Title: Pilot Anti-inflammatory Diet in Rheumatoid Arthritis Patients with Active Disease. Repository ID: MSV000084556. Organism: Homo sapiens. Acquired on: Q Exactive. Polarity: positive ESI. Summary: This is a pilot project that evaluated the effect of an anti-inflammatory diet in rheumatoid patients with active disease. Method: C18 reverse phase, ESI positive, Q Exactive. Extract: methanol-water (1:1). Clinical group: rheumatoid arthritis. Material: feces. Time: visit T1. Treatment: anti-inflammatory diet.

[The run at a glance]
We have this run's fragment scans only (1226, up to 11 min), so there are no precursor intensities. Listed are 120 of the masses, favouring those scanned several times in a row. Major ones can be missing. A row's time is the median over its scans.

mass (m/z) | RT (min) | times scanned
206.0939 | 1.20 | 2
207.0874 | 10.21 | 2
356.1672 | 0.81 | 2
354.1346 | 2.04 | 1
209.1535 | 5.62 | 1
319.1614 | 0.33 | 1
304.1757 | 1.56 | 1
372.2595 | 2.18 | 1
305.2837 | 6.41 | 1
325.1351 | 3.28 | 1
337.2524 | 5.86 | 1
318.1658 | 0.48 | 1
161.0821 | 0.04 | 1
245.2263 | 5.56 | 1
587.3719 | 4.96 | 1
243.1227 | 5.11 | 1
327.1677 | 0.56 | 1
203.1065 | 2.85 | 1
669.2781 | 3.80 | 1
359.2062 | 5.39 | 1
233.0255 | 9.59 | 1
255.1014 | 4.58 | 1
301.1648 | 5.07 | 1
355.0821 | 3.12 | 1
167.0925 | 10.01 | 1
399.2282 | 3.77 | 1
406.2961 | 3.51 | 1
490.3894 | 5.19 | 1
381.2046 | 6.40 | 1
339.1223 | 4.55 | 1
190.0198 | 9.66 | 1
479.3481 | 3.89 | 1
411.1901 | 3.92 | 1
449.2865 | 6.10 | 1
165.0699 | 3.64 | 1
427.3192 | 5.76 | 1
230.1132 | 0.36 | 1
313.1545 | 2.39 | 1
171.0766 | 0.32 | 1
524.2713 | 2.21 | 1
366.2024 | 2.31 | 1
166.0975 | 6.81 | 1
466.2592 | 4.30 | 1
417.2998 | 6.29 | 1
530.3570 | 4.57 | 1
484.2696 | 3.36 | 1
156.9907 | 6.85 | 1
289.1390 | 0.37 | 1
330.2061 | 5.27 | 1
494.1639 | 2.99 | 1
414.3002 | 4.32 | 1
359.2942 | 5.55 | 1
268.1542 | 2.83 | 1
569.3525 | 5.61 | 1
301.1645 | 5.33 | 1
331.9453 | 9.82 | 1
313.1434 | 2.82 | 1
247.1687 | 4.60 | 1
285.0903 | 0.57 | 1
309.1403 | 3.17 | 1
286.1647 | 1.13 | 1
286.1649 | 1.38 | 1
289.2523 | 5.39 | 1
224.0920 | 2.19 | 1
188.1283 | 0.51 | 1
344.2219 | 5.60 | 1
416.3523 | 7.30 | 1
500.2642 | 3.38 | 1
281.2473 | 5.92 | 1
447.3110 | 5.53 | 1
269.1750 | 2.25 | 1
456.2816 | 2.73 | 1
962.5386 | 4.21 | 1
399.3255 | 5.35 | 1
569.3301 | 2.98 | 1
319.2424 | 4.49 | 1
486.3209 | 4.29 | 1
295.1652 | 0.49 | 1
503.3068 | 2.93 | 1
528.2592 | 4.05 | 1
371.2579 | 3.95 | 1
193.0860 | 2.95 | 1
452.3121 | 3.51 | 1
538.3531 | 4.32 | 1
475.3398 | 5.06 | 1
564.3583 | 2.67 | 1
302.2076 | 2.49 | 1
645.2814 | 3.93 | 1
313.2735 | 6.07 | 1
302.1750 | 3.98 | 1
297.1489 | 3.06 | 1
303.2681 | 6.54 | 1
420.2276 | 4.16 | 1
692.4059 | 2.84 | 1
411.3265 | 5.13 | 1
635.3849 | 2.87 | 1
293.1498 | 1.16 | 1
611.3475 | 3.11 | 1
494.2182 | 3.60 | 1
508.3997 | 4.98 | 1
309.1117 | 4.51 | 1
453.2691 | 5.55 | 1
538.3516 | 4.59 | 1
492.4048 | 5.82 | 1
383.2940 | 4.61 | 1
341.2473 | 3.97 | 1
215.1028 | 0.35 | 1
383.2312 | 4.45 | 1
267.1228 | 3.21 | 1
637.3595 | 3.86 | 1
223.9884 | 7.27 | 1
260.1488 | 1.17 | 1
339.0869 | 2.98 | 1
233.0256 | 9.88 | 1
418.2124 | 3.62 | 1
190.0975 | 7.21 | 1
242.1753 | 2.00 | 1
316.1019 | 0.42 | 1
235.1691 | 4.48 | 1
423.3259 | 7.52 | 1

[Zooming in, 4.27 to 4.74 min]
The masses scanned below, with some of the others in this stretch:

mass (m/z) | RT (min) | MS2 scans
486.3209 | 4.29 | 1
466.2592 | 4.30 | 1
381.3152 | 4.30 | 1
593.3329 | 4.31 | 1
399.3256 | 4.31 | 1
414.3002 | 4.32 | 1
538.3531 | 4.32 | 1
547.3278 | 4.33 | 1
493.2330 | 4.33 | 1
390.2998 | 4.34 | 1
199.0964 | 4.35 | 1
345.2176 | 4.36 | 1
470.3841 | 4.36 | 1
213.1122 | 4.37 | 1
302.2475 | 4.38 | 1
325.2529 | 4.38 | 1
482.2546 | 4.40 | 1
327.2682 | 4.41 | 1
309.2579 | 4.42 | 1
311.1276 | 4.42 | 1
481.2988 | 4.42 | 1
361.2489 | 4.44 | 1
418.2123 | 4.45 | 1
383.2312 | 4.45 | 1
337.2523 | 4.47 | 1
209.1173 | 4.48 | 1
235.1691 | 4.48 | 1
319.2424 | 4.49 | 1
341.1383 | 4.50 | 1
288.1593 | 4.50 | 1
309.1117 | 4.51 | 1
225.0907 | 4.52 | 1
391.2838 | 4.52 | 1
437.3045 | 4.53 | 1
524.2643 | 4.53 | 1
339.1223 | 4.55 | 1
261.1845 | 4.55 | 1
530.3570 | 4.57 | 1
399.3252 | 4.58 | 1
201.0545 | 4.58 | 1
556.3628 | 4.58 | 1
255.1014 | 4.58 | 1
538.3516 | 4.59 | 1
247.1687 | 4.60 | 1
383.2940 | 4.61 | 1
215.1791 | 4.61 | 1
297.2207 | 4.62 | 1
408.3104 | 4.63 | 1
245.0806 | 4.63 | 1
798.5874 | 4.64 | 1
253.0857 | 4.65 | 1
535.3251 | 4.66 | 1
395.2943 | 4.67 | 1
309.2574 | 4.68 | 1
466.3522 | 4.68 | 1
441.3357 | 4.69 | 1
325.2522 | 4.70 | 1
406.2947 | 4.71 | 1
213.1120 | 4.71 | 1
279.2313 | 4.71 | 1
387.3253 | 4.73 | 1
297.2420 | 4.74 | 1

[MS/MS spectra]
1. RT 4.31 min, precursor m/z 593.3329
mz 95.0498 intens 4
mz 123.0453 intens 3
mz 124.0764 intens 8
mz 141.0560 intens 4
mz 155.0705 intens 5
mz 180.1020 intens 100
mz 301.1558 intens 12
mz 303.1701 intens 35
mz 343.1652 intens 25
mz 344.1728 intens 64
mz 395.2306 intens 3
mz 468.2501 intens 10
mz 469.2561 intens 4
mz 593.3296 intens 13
Tentatively Urobilinogen, CCC1=C(C)C(Cc2[nH]c(Cc3[nH]c(CC4NC(=O)C(C)=C4CC)c(C)c3CCC(=O)O)c(CCC(=O)O)c2C)NC1=O (C33H44N4O6, [M+H]+). Confidence 0.58. Likely class: Tetrapyrroles and derivatives.
Possible structures for C33H44N4O6 [M+H]+ (probability): Urobilinogen, CCC1=C(C)C(Cc2[nH]c(Cc3[nH]c(CC4NC(=O)C(C)=C4CC)c(C)c3CCC(=O)O)c(CCC(=O)O)c2C)NC1=O: 0.58; CCC=C(C)C(Cc1[nH]c(C=C2N=C(CC3NC(=O)C(C)=C3CC)C(C)=C2CCC(=O)O)c(CCC(=O)O)c1C)NC=O: 0.05; none of these: 0.37
Peak formulas, by exact mass: m/z 95.0498 C6H7O+; m/z 124.0764 C7H10NO+; m/z 155.0705 C8H11O3+; m/z 180.1020 C10H14NO2+; m/z 301.1558 C17H21N2O3+; m/z 303.1701 C17H23N2O3+; m/z 343.1652 C19H23N2O4+; m/z 344.1728 C19H24N2O4+•; m/z 468.2501 C26H34N3O5+; m/z 593.3296 C33H45N4O6+ (precursor)

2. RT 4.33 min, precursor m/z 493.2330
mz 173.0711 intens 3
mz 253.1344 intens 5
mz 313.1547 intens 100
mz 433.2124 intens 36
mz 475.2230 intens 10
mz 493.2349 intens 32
Ion formula probably C28H33N2O6+. Confidence 0.89.
Peak formulas, by exact mass: m/z 253.1344 C16H17N2O+; m/z 313.1547 C18H21N2O3+; m/z 433.2124 C26H29N2O4+ (C2H4O2 lost); m/z 475.2230 C28H31N2O5+ (H2O lost); m/z 493.2349 C28H33N2O6+ (precursor)

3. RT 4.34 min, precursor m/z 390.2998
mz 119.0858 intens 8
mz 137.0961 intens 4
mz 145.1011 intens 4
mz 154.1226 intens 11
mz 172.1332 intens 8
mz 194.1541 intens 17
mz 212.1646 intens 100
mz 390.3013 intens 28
The ion is C24H40NO3+. Confidence 0.99.
Peak formulas, by exact mass: m/z 119.0858 C9H11+; m/z 154.1226 C9H16NO+; m/z 172.1332 C9H18NO2+; m/z 194.1541 C12H20NO+; m/z 212.1646 C12H22NO2+; m/z 390.3013 C24H40NO3+ (precursor)

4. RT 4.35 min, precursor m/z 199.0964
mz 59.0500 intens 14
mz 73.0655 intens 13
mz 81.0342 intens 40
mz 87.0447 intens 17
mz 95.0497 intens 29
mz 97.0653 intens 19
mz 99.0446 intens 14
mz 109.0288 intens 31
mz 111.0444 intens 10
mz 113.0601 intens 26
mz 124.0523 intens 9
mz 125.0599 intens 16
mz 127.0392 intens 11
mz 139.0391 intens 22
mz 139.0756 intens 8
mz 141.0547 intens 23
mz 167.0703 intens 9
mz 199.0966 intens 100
The ion is C10H15O4+. Confidence 0.99.
Peak formulas, by exact mass: m/z 59.0500 C3H7O+; m/z 73.0655 C4H9O+; m/z 81.0342 C5H5O+; m/z 87.0447 C4H7O2+; m/z 95.0497 C6H7O+; m/z 97.0653 C6H9O+; m/z 99.0446 C5H7O2+; m/z 109.0288 C6H5O2+ (C4H10O2 lost); m/z 111.0444 C6H7O2+ (C4H8O2 lost); m/z 113.0601 C6H9O2+ (C4H6O2 lost); m/z 124.0523 C7H8O2+•; m/z 125.0599 C7H9O2+ (C3H6O2 lost); m/z 127.0392 C6H7O3+ (C4H8O lost); m/z 139.0391 C7H7O3+ (C3H8O lost); m/z 139.0756 C8H11O2+ (C2H4O2 lost); m/z 141.0547 C7H9O3+ (C3H6O lost); m/z 167.0703 C9H11O3+ (CH4O lost); m/z 199.0966 C10H15O4+ (precursor)

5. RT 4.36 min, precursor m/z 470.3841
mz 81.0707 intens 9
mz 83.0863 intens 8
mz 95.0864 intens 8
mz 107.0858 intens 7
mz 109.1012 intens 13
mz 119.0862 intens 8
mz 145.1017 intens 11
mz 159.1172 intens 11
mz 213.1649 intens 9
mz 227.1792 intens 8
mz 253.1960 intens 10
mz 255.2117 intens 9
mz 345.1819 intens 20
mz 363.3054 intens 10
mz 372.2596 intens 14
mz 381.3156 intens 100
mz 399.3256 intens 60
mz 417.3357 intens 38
Ion C27H52NO5+, likely [M+NH4]+ of C27H48O5; structure open. Confidence 0.96. Likely class: Steroids and steroid derivatives.
Possible structures for C27H48O5 [M+NH4]+ (probability): 5beta-Bufol, CC(CCCC(C)(O)CO)C1CCC2C3C(O)CC4CC(O)CCC4(C)C3CC(O)C12C: 0.14; 5b-Cholestane-3a,7a,12a,24,25-pentol, CC(CCC(O)C(C)(C)O)C1CCC2C3C(O)CC4CC(O)CCC4(C)C3CC(O)C12C: 0.08; 5b-Cholestane-3a,7a,12a,23R,25-pentol, CC(CC(O)CC(C)(C)O)C1CCC2C3C(O)CC4CC(O)CCC4(C)C3CC(O)C12C: 0.05; 5beta-cholestane-3alpha,7alpha,12alpha,24,26-pentol, CC(CO)C(O)CCC(C)C1CCC2C3C(O)CC4CC(O)CCC4(C)C3CC(O)C12C: 0.04; none of these: 0.69
Peak formulas, by exact mass: m/z 81.0707 C6H9+; m/z 83.0863 C6H11+; m/z 95.0864 C7H11+; m/z 107.0858 C8H11+; m/z 109.1012 C8H13+; m/z 119.0862 C9H11+; m/z 145.1017 C11H13+; m/z 159.1172 C12H15+; m/z 213.1649 C16H21+; m/z 227.1792 C17H23+; m/z 253.1960 C19H25+; m/z 255.2117 C19H27+; m/z 381.3156 C27H41O+; m/z 399.3256 C27H43O2+; m/z 417.3357 C27H45O3+ (2 H2O + NH3 lost)

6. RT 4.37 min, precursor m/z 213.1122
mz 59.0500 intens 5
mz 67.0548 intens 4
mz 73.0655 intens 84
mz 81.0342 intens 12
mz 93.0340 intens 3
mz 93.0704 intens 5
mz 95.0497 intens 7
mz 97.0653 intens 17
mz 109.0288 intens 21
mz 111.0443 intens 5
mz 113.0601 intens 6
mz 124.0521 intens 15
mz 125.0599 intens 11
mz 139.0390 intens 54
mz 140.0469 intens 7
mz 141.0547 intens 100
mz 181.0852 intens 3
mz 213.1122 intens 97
Ion C11H17O4+, likely [M+H]+ of C11H16O4; structure open. Confidence 0.84.
Peak formulas, by exact mass: m/z 59.0500 C3H7O+; m/z 67.0548 C5H7+; m/z 73.0655 C4H9O+; m/z 81.0342 C5H5O+; m/z 93.0704 C7H9+; m/z 95.0497 C6H7O+; m/z 97.0653 C6H9O+; m/z 109.0288 C6H5O2+; m/z 111.0443 C6H7O2+; m/z 113.0601 C6H9O2+; m/z 124.0521 C7H8O2+•; m/z 125.0599 C7H9O2+ (C4H8O2 lost); m/z 139.0390 C7H7O3+ (C4H10O lost); m/z 141.0547 C7H9O3+ (C4H8O lost); m/z 213.1122 C11H17O4+ (precursor)

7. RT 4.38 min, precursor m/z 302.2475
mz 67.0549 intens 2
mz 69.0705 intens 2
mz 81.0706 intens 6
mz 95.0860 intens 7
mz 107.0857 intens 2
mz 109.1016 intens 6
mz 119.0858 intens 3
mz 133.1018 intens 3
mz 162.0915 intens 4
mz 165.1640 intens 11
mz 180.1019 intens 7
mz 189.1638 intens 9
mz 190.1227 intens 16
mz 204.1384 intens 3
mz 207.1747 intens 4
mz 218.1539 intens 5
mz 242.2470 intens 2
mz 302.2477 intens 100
Ion formula probably C20H32NO+. Confidence 0.88.
Peak formulas, by exact mass: m/z 67.0549 C5H7+; m/z 69.0705 C5H9+; m/z 81.0706 C6H9+; m/z 95.0860 C7H11+; m/z 107.0857 C8H11+; m/z 109.1016 C8H13+; m/z 119.0858 C9H11+; m/z 133.1018 C10H13+; m/z 162.0915 C10H12NO+; m/z 165.1640 C12H21+; m/z 189.1638 C14H21+; m/z 190.1227 C12H16NO+; m/z 204.1384 C13H18NO+ (C7H14 lost); m/z 207.1747 C14H23O+ (C6H9N lost); m/z 218.1539 C14H20NO+ (C6H12 lost); m/z 302.2477 C20H32NO+ (precursor)

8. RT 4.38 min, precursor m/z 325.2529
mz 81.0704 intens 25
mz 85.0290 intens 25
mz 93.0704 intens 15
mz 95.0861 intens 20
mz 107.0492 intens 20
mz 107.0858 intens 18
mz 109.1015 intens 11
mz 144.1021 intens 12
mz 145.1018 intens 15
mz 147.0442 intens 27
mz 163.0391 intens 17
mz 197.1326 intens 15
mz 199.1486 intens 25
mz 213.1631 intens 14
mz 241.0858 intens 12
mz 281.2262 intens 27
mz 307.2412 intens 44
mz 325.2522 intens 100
Ion formula probably C23H33O+. Confidence 0.53.
Peak formulas, by exact mass: m/z 81.0704 C6H9+; m/z 93.0704 C7H9+; m/z 95.0861 C7H11+; m/z 107.0492 C7H7O+; m/z 107.0858 C8H11+; m/z 109.1015 C8H13+; m/z 145.1018 C11H13+; m/z 197.1326 C15H17+; m/z 199.1486 C15H19+; m/z 281.2262 C21H29+ (C2H4O lost); m/z 325.2522 C23H33O+ (precursor)

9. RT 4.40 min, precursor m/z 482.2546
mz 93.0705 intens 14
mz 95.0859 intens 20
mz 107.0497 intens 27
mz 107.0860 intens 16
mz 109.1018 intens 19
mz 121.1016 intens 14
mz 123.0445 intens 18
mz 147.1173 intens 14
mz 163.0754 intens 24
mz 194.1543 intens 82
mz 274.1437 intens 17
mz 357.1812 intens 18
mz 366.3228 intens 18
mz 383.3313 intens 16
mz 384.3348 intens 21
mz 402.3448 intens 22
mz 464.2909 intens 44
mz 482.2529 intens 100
Fragments with one fitting formula: 147.1173 C11H15+, 123.0445 C7H7O2+, 121.1016 C9H13+, 109.1018 C8H13+, 107.0860 C8H11+, 107.0497 C7H7O+, 95.0859 C7H11+, 93.0705 C7H9+. Formula: undetermined. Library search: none.

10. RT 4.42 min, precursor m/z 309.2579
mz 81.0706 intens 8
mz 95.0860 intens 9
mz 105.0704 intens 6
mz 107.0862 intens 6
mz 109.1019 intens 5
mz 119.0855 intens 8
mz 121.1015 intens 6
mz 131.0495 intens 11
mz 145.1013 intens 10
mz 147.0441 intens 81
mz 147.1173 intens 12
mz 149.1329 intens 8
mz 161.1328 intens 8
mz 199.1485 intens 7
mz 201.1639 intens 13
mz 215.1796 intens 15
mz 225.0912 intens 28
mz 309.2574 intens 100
The ion is C23H33+. Another ion of the same compound would help confirm this.

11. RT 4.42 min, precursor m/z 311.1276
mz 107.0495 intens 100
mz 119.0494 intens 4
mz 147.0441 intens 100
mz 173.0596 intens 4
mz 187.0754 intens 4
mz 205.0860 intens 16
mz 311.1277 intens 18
The ion is C19H19O4+. Confidence 1.00. Likely class: Diarylheptanoids.
Peak formulas, by exact mass: m/z 107.0495 C7H7O+; m/z 147.0441 C9H7O2+; m/z 173.0596 C11H9O2+; m/z 187.0754 C12H11O2+; m/z 205.0860 C12H13O3+; m/z 311.1277 C19H19O4+ (precursor)

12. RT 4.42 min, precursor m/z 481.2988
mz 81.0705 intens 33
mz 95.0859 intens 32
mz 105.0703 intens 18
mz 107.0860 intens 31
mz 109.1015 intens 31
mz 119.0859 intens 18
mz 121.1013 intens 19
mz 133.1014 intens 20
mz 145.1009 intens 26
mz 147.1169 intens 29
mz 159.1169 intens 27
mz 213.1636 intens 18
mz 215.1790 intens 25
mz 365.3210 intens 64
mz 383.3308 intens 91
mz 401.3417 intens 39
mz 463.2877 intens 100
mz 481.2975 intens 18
Ion C27H45O5S+, likely [M+H-2H2O]+ of C27H48O7S; structure open. Confidence 0.94. Likely class: Steroids and steroid derivatives.
Possible structures for C27H48O7S [M+H-2H2O]+ (probability): CC(CCCC(C)C1CCC2C3C(O)CC4CC(O)CCC4(C)C3CC(O)C12C)COS(=O)(=O)O (in silico): 0.10; none of these: 0.90
Peak formulas, by exact mass: m/z 81.0705 C6H9+; m/z 95.0859 C7H11+; m/z 105.0703 C8H9+; m/z 107.0860 C8H11+; m/z 109.1015 C8H13+; m/z 119.0859 C9H11+; m/z 121.1013 C9H13+; m/z 133.1014 C10H13+; m/z 145.1009 C11H13+; m/z 147.1169 C11H15+; m/z 159.1169 C12H15+; m/z 213.1636 C16H21+; m/z 215.1790 C16H23+; m/z 383.3308 C27H43O+ (H2O4S lost); m/z 401.3417 C27H45O2+ (SO3 lost); m/z 463.2877 C27H43O4S+ (H2O lost); m/z 481.2975 C27H45O5S+ (precursor)

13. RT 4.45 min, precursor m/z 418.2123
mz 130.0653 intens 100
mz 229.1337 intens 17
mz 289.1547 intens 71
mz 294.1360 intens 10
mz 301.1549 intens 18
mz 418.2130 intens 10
Ion C25H28N3O3+, likely [M+H]+ of C25H27N3O3; structure open. Confidence 0.88.
Peak formulas, by exact mass: m/z 130.0653 C9H8N+; m/z 229.1337 C14H17N2O+; m/z 289.1547 C16H21N2O3+; m/z 301.1549 C17H21N2O3+; m/z 418.2130 C25H28N3O3+ (precursor)

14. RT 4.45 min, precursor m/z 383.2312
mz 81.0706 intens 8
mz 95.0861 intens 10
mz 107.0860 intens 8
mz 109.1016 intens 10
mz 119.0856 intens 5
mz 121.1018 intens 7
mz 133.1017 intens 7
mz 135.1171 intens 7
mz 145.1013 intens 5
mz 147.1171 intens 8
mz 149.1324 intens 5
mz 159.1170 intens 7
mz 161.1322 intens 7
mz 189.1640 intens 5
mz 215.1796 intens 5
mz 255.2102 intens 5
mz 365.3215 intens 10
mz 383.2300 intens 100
Ion formula probably C21H32N2NaO3+. Another ion of the same compound would help confirm this. Confidence 0.72.
Peak formulas, by exact mass: m/z 81.0706 C6H9+; m/z 95.0861 C7H11+; m/z 107.0860 C8H11+; m/z 109.1016 C8H13+; m/z 119.0856 C9H11+; m/z 121.1018 C9H13+; m/z 133.1017 C10H13+; m/z 135.1171 C10H15+; m/z 145.1013 C11H13+; m/z 147.1171 C11H15+; m/z 149.1324 C11H17+; m/z 159.1170 C12H15+; m/z 161.1322 C12H17+; m/z 189.1640 C14H21+; m/z 215.1796 C16H23+; m/z 255.2102 C19H27+; m/z 383.2300 C21H32N2NaO3+ (precursor)

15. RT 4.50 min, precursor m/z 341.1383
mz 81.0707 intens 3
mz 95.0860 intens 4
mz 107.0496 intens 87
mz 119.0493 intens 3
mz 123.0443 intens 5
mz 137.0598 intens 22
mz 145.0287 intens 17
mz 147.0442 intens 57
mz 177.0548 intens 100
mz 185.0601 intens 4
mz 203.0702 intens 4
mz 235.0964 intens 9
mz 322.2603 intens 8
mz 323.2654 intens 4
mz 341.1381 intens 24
Ion C20H21O5+, likely [M+H]+ of C20H20O5; structure open. Confidence 0.98. Likely class: Diarylheptanoids.
Possible structures for C20H20O5 [M+H]+ (probability): COc1cc(C=CC(=O)CC(=O)CCc2ccc(O)cc2)ccc1O: 0.52; none of these: 0.48
Peak formulas, by exact mass: m/z 107.0496 C7H7O+; m/z 123.0443 C7H7O2+; m/z 137.0598 C8H9O2+; m/z 145.0287 C9H5O2+; m/z 147.0442 C9H7O2+; m/z 177.0548 C10H9O3+; m/z 185.0601 C12H9O2+; m/z 235.0964 C13H15O4+; m/z 341.1381 C20H21O5+ (precursor)

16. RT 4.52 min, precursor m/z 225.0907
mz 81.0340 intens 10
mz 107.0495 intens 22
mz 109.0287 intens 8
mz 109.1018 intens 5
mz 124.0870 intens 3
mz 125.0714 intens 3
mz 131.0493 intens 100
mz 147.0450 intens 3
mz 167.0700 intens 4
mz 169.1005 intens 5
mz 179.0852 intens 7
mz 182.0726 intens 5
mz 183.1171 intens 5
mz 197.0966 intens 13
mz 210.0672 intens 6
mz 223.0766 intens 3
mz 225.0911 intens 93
The ion is C15H13O2+. Confidence 1.00.
Peak formulas, by exact mass: m/z 81.0340 C5H5O+; m/z 107.0495 C7H7O+; m/z 109.0287 C6H5O2+; m/z 131.0493 C9H7O+ (C6H6O lost); m/z 169.1005 C13H13+ (C2O2 lost); m/z 179.0852 C14H11+ (CH2O2 lost); m/z 197.0966 C14H13O+ (CO lost); m/z 225.0911 C15H13O2+ (precursor)

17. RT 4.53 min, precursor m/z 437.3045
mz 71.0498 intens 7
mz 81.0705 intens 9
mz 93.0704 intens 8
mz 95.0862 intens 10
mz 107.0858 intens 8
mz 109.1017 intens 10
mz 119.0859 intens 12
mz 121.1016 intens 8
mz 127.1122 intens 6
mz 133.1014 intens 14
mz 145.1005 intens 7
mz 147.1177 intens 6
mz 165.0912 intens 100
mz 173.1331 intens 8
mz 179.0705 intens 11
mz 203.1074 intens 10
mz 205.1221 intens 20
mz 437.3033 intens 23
The ion is C29H41O3+. Confidence 0.99.
Peak formulas, by exact mass: m/z 71.0498 C4H7O+; m/z 81.0705 C6H9+; m/z 93.0704 C7H9+; m/z 95.0862 C7H11+; m/z 107.0858 C8H11+; m/z 109.1017 C8H13+; m/z 119.0859 C9H11+; m/z 121.1016 C9H13+; m/z 127.1122 C8H15O+; m/z 133.1014 C10H13+; m/z 145.1005 C11H13+; m/z 147.1177 C11H15+; m/z 165.0912 C10H13O2+; m/z 173.1331 C13H17+; m/z 179.0705 C10H11O3+; m/z 203.1074 C13H15O2+; m/z 205.1221 C13H17O2+; m/z 437.3033 C29H41O3+ (precursor)

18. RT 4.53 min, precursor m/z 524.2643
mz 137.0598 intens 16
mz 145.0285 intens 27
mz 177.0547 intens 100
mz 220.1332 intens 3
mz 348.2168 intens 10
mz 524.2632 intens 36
Ion formula probably C30H38NO7+. Confidence 0.79.
Peak formulas, by exact mass: m/z 137.0598 C8H9O2+; m/z 145.0285 C9H5O2+; m/z 177.0547 C10H9O3+; m/z 348.2168 C20H30NO4+; m/z 524.2632 C30H38NO7+ (precursor)

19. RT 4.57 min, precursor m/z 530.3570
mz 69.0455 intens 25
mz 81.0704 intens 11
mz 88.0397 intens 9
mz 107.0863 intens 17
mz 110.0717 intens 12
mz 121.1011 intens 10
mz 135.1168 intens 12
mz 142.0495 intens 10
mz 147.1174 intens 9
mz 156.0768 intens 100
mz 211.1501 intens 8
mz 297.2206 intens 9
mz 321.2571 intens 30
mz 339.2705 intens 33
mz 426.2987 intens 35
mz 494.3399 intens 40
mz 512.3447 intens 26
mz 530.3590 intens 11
Fragments with one fitting formula: 156.0768 C6H10N3O2+, 147.1174 C11H15+, 135.1168 C10H15+, 121.1011 C9H13+, 110.0717 C5H8N3+, 107.0863 C8H11+, 88.0397 C3H6NO2+, 81.0704 C6H9+. Formula: undetermined. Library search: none.

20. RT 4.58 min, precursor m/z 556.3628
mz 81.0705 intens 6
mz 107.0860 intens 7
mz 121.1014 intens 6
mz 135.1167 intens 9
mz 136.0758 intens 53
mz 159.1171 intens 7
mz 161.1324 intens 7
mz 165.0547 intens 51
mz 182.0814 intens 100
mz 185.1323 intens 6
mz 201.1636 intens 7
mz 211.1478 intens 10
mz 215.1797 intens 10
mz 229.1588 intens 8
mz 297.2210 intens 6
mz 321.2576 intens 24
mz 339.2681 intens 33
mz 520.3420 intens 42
Tyr-DCA, CC(CCC(=O)NC(Cc1ccc(O)cc1)C(=O)O)C1CCC2C3CCC4CC(O)CCC4(C)C3CC(O)C12C or a close isomer (C33H49NO6, [M+H]+). Confidence 0.97. Likely class: Steroids and steroid derivatives.
Possible structures for C33H49NO6 [M+H]+ (probability): Tyr-DCA, CC(CCC(=O)NC(Cc1ccc(O)cc1)C(=O)O)C1CCC2C3CCC4CC(O)CCC4(C)C3CC(O)C12C: 0.43; Tyr-CDCA, CC(CCC(=O)NC(Cc1ccc(O)cc1)C(=O)O)C1CCC2C3C(O)CC4CC(O)CCC4(C)C3CCC12C: 0.08; none of these: 0.49
Peak formulas, by exact mass: m/z 81.0705 C6H9+; m/z 107.0860 C8H11+; m/z 121.1014 C9H13+; m/z 135.1167 C10H15+; m/z 136.0758 C8H10NO+; m/z 159.1171 C12H15+; m/z 161.1324 C12H17+; m/z 165.0547 C9H9O3+; m/z 182.0814 C9H12NO3+; m/z 185.1323 C14H17+; m/z 201.1636 C15H21+; m/z 211.1478 C16H19+; m/z 215.1797 C16H23+; m/z 229.1588 C16H21O+; m/z 297.2210 C21H29O+; m/z 321.2576 C24H33+; m/z 339.2681 C24H35O+; m/z 520.3420 C33H46NO4+ (2 H2O lost)

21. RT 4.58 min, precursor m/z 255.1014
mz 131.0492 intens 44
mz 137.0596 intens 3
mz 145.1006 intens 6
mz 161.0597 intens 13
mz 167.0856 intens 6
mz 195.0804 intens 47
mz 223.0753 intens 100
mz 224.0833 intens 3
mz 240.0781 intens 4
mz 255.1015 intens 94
The ion is C16H15O3+. Confidence 1.00.
Peak formulas, by exact mass: m/z 131.0492 C9H7O+; m/z 161.0597 C10H9O2+ (C6H6O lost); m/z 167.0856 C13H11+ (C3H4O3 lost); m/z 195.0804 C14H11O+ (C2H4O2 lost); m/z 223.0753 C15H11O2+ (CH4O lost); m/z 255.1015 C16H15O3+ (precursor)

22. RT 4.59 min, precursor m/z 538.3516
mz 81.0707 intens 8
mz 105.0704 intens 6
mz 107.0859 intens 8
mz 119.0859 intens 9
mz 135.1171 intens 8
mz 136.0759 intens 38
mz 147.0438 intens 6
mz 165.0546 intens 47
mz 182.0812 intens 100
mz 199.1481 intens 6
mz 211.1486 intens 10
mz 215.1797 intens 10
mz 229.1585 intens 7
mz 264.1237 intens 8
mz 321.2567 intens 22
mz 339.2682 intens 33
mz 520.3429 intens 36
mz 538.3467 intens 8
Appears at about the same time as scan 20, and the two masses fit one molecule, C33H49NO6, as [M+H]+ there and [M+H-H2O]+ here. So this ion is probably C33H48NO5+.
Peak formulas, by exact mass: m/z 81.0707 C6H9+; m/z 105.0704 C8H9+; m/z 107.0859 C8H11+; m/z 119.0859 C9H11+; m/z 135.1171 C10H15+; m/z 136.0759 C8H10NO+; m/z 147.0438 C9H7O2+; m/z 165.0546 C9H9O3+; m/z 182.0812 C9H12NO3+; m/z 199.1481 C15H19+; m/z 211.1486 C16H19+; m/z 215.1797 C16H23+; m/z 229.1585 C16H21O+; m/z 264.1237 C14H18NO4+; m/z 339.2682 C24H35O+; m/z 520.3429 C33H46NO4+ (H2O lost)

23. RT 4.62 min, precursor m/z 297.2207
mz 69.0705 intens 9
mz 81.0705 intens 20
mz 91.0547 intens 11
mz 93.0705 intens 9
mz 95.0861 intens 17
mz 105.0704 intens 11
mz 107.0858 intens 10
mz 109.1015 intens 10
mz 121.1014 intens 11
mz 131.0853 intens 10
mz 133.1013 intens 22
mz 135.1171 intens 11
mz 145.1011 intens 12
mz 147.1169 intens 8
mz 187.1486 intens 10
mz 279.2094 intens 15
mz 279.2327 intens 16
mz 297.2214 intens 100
Ion formula probably C21H29O+. Confidence 0.77.
Possible structures for C21H28O [M+H]+ (probability): C#CC1(O)CCC2C3CC=C4C=CCCC4C3CCC21CC: 0.10; none of these: 0.90
Peak formulas, by exact mass: m/z 69.0705 C5H9+; m/z 81.0705 C6H9+; m/z 91.0547 C7H7+; m/z 93.0705 C7H9+; m/z 95.0861 C7H11+; m/z 105.0704 C8H9+; m/z 107.0858 C8H11+; m/z 109.1015 C8H13+; m/z 121.1014 C9H13+; m/z 131.0853 C10H11+; m/z 133.1013 C10H13+; m/z 135.1171 C10H15+; m/z 145.1011 C11H13+; m/z 147.1169 C11H15+; m/z 187.1486 C14H19+; m/z 297.2214 C21H29O+ (precursor)

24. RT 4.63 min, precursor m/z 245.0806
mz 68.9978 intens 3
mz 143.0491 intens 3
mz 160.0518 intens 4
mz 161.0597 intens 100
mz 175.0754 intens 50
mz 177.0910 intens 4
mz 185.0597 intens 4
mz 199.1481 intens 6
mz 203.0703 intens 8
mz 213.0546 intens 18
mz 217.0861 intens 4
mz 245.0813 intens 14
The ion is C14H13O4+. Confidence 1.00.
Possible structures (probability): COc1cc(C=CC2CC(O)=CC(=O)O2)ccc1O as [M+H-H2O]+: 0.09; COc1ccc(C=Cc2cc(=O)cc(O)o2)cc1 as [M+H]+ (in silico): 0.04; none of these: 0.87
Peak formulas, by exact mass: m/z 161.0597 C10H9O2+ (C4H4O2 lost); m/z 175.0754 C11H11O2+ (C3H2O2 lost); m/z 185.0597 C12H9O2+ (C2H4O2 lost); m/z 203.0703 C12H11O3+ (C2H2O lost); m/z 213.0546 C13H9O3+ (CH4O lost); m/z 217.0861 C13H13O3+ (CO lost); m/z 245.0813 C14H13O4+ (precursor)

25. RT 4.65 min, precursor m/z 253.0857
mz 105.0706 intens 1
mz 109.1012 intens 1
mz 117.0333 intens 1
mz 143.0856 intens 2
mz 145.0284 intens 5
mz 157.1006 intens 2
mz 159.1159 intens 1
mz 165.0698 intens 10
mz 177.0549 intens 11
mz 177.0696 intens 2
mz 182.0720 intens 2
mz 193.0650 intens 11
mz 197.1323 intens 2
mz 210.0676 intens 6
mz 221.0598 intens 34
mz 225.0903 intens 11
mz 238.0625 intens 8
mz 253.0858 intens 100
The ion is C16H13O3+. Confidence 1.00.
Peak formulas, by exact mass: m/z 105.0706 C8H9+; m/z 145.0284 C9H5O2+; m/z 165.0698 C13H9+ (C3H4O3 lost); m/z 177.0549 C10H9O3+ (C6H4 lost); m/z 177.0696 C14H9+ (C2H4O3 lost); m/z 193.0650 C14H9O+ (C2H4O2 lost); m/z 210.0676 C14H10O2+•; m/z 221.0598 C15H9O2+ (CH4O lost); m/z 238.0625 C15H10O3+•; m/z 253.0858 C16H13O3+ (precursor)

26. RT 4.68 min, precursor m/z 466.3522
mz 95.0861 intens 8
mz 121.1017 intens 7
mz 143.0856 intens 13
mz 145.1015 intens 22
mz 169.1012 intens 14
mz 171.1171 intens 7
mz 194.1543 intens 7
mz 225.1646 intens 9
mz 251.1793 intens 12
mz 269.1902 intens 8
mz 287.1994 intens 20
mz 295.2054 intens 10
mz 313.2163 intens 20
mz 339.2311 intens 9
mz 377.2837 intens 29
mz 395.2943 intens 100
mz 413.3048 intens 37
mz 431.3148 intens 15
Ion C27H48NO5+, likely [M+NH4]+ of C27H44O5; structure open. Confidence 0.96. Likely class: Steroids and steroid derivatives.
Possible structures for C27H44O5 [M+NH4]+ (probability): 3alpha,12alpha-Dihydroxy-7-oxo-5beta-cholestan-26-oic acid, CC(CCCC(C)C1CCC2C3C(=O)CC4CC(O)CCC4(C)C3CC(O)C12C)C(=O)O: 0.15; CC1(C)CCC(C(C)(O)C2CCC3(O)C4=CCC5CC(O)C(O)CC5(C)C4CCC23C)O1: 0.04; none of these: 0.81
Peak formulas, by exact mass: m/z 95.0861 C7H11+; m/z 121.1017 C9H13+; m/z 143.0856 C11H11+; m/z 145.1015 C11H13+; m/z 169.1012 C13H13+; m/z 171.1171 C13H15+; m/z 194.1543 C12H20NO+; m/z 225.1646 C17H21+; m/z 251.1793 C19H23+; m/z 377.2837 C27H37O+; m/z 395.2943 C27H39O2+; m/z 413.3048 C27H41O3+ (2 H2O + NH3 lost); m/z 431.3148 C27H43O4+ (H2O + NH3 lost)

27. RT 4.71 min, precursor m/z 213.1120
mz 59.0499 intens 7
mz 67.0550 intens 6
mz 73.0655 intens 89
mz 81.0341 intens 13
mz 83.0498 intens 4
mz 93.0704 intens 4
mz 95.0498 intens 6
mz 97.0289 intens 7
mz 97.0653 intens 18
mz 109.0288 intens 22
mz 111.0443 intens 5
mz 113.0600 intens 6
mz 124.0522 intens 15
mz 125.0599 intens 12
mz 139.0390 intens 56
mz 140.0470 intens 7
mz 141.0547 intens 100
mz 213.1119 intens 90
Ion C11H17O4+, likely [M+H]+ of C11H16O4; structure open. Confidence 0.84.
Peak formulas, by exact mass: m/z 59.0499 C3H7O+; m/z 67.0550 C5H7+; m/z 73.0655 C4H9O+; m/z 81.0341 C5H5O+; m/z 83.0498 C5H7O+; m/z 93.0704 C7H9+; m/z 95.0498 C6H7O+; m/z 97.0289 C5H5O2+; m/z 97.0653 C6H9O+; m/z 109.0288 C6H5O2+; m/z 111.0443 C6H7O2+; m/z 113.0600 C6H9O2+; m/z 124.0522 C7H8O2+•; m/z 125.0599 C7H9O2+ (C4H8O2 lost); m/z 139.0390 C7H7O3+ (C4H10O lost); m/z 141.0547 C7H9O3+ (C4H8O lost); m/z 213.1119 C11H17O4+ (precursor)

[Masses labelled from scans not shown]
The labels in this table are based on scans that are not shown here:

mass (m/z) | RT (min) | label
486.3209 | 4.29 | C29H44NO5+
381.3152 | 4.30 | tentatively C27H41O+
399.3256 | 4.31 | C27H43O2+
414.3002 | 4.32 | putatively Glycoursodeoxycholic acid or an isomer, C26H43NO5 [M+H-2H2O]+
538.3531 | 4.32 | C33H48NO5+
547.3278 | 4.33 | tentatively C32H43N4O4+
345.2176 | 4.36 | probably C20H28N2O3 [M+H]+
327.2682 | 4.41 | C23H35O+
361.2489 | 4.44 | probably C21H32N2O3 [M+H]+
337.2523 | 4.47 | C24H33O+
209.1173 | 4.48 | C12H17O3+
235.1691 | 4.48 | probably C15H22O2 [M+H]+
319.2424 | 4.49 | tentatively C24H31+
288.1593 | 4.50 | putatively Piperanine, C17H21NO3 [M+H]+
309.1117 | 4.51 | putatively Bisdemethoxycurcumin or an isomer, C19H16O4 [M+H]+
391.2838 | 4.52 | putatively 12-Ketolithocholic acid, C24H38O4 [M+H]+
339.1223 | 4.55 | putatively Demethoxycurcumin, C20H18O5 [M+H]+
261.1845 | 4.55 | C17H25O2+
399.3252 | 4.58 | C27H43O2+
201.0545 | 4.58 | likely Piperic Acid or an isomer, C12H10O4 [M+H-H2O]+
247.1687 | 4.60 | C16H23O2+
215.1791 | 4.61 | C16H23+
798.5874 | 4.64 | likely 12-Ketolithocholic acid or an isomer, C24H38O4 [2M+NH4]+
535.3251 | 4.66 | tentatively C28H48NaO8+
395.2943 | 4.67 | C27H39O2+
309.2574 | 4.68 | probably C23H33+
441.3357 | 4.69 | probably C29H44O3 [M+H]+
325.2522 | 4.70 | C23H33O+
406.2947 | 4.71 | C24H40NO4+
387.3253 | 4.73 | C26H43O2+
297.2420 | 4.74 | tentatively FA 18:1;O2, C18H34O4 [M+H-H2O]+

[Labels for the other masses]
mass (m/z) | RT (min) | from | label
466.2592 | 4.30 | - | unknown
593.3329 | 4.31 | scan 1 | tentatively Urobilinogen, C33H44N4O6 [M+H]+
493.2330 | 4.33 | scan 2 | tentatively C28H33N2O6+
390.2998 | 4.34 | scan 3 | C24H40NO3+
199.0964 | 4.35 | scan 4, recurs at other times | C10H15O4+ (perhaps background, or a peak's tail)
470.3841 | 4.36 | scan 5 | probably C27H48O5 [M+NH4]+
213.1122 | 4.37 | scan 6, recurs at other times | probably C11H16O4 [M+H]+ (perhaps background, or a peak's tail)
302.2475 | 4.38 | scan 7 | tentatively C20H32NO+
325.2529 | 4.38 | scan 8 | tentatively C23H33O+
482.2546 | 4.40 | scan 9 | unknown
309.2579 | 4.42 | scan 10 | probably C23H33+
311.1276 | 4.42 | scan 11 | C19H19O4+
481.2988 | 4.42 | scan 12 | probably C27H48O7S [M+H-2H2O]+
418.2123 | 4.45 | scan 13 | probably C25H27N3O3 [M+H]+
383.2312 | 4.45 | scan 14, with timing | probably [M+Na]+ of the molecule that gives 361.2489 (C21H32N2O3)
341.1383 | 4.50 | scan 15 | probably C20H20O5 [M+H]+
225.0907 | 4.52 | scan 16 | C15H13O2+
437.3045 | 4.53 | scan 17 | C29H41O3+
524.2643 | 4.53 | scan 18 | tentatively C30H38NO7+
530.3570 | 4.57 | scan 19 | unknown
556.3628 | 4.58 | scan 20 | Tyr-DCA or an isomer, C33H49NO6 [M+H]+
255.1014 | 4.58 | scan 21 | C16H15O3+
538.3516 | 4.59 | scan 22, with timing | probably [M+H-H2O]+ of the molecule that gives 556.3628 (Tyr-DCA or an isomer)
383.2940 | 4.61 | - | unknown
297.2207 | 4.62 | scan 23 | tentatively C21H29O+
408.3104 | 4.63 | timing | probably [M+NH4]+ of the molecule that gives 798.5874 (likely 12-Ketolithocholic acid or an isomer)
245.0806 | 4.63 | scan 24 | C14H13O4+
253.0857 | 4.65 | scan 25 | C16H13O3+
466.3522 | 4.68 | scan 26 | probably C27H44O5 [M+NH4]+
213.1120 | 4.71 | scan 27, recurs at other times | probably C11H16O4 [M+H]+ (perhaps background, or a peak's tail)
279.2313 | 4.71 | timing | probably [M+H-2H2O]+ of the molecule that gives 297.2420 (tentatively FA 18:1;O2)

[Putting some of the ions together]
- At 4.44 min, 2 masses probably come from one molecule, C21H32N2O3: 361.2489 [M+H]+ and 383.2312 [M+Na]+.
- At 4.58 min, 2 masses probably come from one molecule, Tyr-DCA or an isomer (C33H49NO6): 556.3628 [M+H]+ and 538.3516 [M+H-H2O]+.
- At 4.64 min, 2 masses probably come from one molecule, likely 12-Ketolithocholic acid or an isomer (C24H38O4): 798.5874 [2M+NH4]+ and 408.3104 [M+NH4]+.
- At 4.74 min, 2 masses probably come from one molecule, tentatively FA 18:1;O2 (C18H34O4): 297.2420 [M+H-H2O]+ and 279.2313 [M+H-2H2O]+.